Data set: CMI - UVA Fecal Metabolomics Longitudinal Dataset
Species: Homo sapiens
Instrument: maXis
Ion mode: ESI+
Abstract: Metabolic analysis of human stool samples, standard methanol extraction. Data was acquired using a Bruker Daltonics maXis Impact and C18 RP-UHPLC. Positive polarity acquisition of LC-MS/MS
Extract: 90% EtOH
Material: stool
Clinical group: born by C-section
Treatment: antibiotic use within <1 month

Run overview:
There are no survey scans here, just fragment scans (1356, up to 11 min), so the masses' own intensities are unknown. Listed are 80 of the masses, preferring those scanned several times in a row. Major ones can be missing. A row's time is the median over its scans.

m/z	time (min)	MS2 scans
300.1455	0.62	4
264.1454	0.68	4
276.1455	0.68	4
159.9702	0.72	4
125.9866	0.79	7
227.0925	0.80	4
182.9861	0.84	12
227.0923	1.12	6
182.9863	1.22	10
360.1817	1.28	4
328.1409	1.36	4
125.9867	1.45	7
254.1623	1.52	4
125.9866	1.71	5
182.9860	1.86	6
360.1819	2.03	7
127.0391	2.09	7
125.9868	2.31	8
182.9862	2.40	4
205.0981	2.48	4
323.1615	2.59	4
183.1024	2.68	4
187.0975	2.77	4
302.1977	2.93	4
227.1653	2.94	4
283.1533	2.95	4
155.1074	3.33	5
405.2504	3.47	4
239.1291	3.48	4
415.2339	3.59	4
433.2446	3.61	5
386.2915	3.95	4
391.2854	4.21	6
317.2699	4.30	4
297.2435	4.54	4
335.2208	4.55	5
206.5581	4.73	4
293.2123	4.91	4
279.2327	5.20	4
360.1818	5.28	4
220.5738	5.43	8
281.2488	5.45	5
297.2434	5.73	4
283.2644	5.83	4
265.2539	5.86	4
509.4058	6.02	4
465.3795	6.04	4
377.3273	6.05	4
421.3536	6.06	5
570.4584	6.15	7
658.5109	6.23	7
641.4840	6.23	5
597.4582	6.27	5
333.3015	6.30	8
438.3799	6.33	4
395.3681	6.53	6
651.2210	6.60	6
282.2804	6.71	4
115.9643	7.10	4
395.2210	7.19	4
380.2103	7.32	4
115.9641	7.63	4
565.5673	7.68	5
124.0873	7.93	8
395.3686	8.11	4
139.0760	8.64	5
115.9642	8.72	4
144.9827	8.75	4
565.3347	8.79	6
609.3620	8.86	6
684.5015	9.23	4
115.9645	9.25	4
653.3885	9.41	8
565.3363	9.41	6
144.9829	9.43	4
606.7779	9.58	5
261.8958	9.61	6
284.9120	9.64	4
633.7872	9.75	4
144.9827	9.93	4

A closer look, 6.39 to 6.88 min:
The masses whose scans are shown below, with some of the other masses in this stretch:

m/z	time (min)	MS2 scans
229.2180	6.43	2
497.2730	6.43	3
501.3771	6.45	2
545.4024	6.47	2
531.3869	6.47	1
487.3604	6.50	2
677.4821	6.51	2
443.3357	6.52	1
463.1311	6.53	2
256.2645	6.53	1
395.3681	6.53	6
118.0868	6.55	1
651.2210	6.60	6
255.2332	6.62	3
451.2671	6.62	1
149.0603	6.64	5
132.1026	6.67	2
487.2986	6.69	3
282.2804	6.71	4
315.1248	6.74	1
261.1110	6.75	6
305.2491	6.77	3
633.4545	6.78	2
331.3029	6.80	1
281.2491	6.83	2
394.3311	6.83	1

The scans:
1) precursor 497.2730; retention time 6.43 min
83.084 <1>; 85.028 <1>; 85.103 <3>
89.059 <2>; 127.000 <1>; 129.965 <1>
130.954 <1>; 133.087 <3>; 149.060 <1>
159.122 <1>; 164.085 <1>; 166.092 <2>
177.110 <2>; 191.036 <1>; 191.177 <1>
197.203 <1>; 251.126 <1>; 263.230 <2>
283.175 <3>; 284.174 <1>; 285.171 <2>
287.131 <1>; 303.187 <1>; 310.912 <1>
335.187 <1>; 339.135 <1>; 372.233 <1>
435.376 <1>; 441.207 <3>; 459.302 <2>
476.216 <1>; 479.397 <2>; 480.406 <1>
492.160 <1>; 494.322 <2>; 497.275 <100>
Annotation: The ion is C24H42NaO9+. This ion alone may not settle the call.

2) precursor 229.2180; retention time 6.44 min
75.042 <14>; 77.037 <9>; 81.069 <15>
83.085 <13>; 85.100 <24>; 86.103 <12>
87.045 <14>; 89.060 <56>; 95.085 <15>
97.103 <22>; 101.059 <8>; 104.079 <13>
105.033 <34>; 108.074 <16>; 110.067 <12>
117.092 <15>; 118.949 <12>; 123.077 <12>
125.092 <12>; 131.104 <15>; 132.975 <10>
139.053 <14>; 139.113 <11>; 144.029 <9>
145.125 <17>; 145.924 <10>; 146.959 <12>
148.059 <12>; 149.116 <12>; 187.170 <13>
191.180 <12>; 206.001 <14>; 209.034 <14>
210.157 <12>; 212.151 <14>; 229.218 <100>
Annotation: Tentative composition C14H29O2+.

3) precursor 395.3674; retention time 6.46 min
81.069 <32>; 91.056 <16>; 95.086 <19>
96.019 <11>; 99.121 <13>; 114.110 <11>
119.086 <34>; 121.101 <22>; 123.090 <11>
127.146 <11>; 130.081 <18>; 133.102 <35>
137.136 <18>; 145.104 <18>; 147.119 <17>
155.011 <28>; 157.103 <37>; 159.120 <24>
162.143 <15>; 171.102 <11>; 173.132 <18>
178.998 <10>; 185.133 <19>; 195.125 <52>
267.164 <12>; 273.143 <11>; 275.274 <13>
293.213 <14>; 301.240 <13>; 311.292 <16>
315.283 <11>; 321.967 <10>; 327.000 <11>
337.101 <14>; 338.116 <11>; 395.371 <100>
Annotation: Tentative composition C29H47+. A better scan would help confirm this. Much of the strong signal is not assigned to this ion.

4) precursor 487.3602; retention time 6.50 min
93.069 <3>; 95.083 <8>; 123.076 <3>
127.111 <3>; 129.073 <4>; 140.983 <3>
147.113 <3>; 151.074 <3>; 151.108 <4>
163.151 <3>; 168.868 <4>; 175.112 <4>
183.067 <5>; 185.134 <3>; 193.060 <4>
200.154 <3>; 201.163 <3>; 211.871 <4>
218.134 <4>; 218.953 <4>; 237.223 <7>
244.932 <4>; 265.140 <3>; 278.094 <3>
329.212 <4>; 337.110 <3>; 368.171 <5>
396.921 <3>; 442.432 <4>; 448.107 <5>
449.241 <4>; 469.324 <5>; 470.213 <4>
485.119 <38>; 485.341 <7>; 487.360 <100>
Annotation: Tentative composition C25H52NaO7+. This ion alone may not settle the call.

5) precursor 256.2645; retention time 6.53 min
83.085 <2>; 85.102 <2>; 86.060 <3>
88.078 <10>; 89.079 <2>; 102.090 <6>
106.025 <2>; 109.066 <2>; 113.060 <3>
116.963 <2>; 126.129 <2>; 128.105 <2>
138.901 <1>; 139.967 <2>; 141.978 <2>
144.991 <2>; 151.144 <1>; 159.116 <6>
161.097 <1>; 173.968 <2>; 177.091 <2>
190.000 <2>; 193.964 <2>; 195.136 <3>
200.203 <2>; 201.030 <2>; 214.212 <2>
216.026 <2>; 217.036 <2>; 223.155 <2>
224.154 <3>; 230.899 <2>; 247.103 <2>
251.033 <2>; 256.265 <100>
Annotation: C16H34NO+; most likely C16H33NO as [M+H]+. No structure assigned.

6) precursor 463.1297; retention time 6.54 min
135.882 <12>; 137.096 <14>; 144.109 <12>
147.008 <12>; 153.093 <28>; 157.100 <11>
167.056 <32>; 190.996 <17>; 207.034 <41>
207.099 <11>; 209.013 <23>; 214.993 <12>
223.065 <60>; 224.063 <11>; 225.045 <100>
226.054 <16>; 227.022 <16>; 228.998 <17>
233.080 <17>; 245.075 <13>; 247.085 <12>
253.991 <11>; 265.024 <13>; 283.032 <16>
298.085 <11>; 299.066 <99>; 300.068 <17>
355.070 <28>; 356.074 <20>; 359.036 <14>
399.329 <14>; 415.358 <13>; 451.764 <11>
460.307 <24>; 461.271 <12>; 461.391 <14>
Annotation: Reads as siloxane background ion.

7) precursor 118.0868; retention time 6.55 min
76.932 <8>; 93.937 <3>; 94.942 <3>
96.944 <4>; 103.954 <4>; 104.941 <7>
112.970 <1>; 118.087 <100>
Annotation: Tentative composition C5H12NO2+.

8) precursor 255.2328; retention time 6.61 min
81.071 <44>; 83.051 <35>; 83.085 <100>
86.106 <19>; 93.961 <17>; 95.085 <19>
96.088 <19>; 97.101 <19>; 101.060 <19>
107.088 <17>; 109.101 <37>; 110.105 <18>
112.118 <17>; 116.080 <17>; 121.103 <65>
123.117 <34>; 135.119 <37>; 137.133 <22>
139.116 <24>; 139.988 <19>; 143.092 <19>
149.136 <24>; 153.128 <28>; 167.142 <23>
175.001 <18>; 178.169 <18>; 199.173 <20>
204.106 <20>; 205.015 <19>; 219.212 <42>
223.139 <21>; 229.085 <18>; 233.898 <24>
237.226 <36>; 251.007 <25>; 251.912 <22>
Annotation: The ion is C16H31O2+. Much of the strong signal is not assigned to this ion.

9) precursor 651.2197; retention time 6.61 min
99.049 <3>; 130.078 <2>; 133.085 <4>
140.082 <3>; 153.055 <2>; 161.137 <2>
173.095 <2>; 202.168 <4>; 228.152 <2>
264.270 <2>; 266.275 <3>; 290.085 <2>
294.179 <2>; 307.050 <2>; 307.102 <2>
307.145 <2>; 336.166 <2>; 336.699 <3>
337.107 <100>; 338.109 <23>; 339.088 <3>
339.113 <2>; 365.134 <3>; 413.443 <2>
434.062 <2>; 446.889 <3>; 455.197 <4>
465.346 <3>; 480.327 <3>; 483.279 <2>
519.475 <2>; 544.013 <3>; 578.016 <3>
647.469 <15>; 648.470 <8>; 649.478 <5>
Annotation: Tentative composition C36H36NaO10+.

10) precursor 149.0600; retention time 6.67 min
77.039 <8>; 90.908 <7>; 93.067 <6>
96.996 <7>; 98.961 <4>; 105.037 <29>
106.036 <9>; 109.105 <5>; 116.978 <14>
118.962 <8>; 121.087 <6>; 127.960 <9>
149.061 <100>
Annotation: C9H9O2+; most likely C9H8O2 as [M+H]+. No structure assigned.

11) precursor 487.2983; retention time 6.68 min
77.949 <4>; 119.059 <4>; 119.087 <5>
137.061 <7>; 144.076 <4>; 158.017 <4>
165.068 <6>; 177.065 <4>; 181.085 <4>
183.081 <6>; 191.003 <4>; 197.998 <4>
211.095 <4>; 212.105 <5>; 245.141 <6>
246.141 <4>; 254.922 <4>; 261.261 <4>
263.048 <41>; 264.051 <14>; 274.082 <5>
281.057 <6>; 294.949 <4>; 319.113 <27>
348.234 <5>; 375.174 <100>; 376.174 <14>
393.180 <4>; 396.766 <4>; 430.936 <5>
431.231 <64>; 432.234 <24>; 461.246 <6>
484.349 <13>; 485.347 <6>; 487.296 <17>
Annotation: C29H44O4P+; most likely C29H43O4P as [M+H]+. No structure assigned. A better scan would help confirm this.
Peaks: m/z 119.087 C9H11+; m/z 165.068 C6H14O3P+; m/z 183.081 C13H11O+; m/z 263.048 C13H12O4P+; m/z 319.113 C17H20O4P+; m/z 375.174 C21H28O4P+; m/z 487.296 precursor
Ranked candidates for C29H43O4P [M+H]+: 38% CC(C)(C)c1cc2c(c(C(C)(C)C)c1)OP(=O)(O)Oc1c(cc(C(C)(C)C)cc1C(C)(C)C)C2; 62% none of these

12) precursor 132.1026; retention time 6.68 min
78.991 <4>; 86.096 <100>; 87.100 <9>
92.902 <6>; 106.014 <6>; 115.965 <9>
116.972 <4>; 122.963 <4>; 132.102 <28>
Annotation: Tentatively Leucine, CC(C)CC(N)C(=O)O or a related isomer (C6H13NO2, [M+H]+). Class: Carboxylic acids and derivatives.
Peaks: m/z 86.096 C5H12N+ (loss of CH2O2); m/z 132.102 precursor

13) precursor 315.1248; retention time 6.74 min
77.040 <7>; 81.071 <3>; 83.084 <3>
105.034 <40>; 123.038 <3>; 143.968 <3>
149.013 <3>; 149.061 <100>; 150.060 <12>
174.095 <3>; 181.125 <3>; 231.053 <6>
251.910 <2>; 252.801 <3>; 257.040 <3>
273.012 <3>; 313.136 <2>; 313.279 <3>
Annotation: Tentatively Diethylene glycol dibenzoate, O=C(OCCOCCOC(=O)c1ccccc1)c1ccccc1 or a related isomer (C18H18O5, [M+H]+). A better scan would help confirm this.
Peaks: m/z 77.040 C6H5+; m/z 105.034 C7H5O+; m/z 149.061 C9H9O2+
Ranked candidates for C18H18O5 [M+H]+: 46% Diethylene glycol dibenzoate, O=C(OCCOCCOC(=O)c1ccccc1)c1ccccc1; 54% none of these

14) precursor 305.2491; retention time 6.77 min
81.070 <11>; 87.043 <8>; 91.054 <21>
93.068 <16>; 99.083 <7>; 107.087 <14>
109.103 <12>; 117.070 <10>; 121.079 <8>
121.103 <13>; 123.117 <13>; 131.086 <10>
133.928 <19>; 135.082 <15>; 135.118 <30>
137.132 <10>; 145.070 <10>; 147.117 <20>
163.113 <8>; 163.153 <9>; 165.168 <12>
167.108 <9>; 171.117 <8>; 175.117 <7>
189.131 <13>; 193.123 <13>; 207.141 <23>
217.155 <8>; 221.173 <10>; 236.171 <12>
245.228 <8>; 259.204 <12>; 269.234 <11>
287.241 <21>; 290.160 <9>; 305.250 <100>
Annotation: The ion is C20H33O2+.

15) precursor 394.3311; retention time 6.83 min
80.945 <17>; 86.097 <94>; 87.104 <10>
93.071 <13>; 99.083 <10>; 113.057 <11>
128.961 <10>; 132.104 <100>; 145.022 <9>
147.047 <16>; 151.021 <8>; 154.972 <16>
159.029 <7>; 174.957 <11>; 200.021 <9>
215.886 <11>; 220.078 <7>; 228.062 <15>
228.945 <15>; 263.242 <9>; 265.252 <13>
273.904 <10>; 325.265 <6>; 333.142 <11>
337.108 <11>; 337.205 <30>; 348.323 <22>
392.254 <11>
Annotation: C24H44NO3+; most likely C24H43NO3 as [M+H]+. No structure assigned. Class: Carboxylic acids and derivatives.
Peaks: m/z 86.097 C5H12N+; m/z 93.071 C7H9+; m/z 132.104 C6H14NO2+; m/z 265.252 C18H33O+

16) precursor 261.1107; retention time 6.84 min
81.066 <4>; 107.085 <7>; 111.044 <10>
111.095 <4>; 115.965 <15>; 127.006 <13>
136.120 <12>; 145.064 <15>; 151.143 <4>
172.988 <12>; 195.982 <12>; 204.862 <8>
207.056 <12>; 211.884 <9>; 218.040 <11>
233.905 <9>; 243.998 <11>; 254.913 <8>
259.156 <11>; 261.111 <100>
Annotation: Tentative composition C13H18NaO4+. A better scan would help confirm this.

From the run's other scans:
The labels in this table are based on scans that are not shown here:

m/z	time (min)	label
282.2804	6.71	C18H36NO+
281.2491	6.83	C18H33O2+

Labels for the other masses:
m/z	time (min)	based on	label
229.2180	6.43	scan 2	tentatively C14H29O2+
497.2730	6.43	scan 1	probably C24H42NaO9+
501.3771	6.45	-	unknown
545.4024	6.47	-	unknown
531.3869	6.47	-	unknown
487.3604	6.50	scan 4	tentatively C25H52NaO7+
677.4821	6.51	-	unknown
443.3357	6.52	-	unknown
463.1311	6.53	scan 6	probably a siloxane background ion
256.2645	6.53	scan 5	probably C16H33NO [M+H]+
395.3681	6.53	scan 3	tentatively C29H47+ (the spectrum may be mixed)
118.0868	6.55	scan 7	tentatively C5H12NO2+
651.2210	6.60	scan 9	tentatively C36H36NaO10+
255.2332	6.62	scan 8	probably C16H31O2+ (the spectrum may be mixed)
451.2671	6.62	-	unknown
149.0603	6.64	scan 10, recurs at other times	probably C9H8O2 [M+H]+ (perhaps background, or a peak's tail)
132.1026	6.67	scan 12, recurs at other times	tentatively Leucine or an isomer, C6H13NO2 [M+H]+ (perhaps background, or a peak's tail)
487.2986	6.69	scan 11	probably C29H43O4P [M+H]+
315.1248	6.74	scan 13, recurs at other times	tentatively Diethylene glycol dibenzoate or an isomer, C18H18O5 [M+H]+, usually a lab contaminant (perhaps background, or a peak's tail)
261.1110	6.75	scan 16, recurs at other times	tentatively C13H18NaO4+ (perhaps background, or a peak's tail)
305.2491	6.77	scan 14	probably C20H33O2+
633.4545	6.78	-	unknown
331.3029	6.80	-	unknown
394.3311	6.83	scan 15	probably C24H43NO3 [M+H]+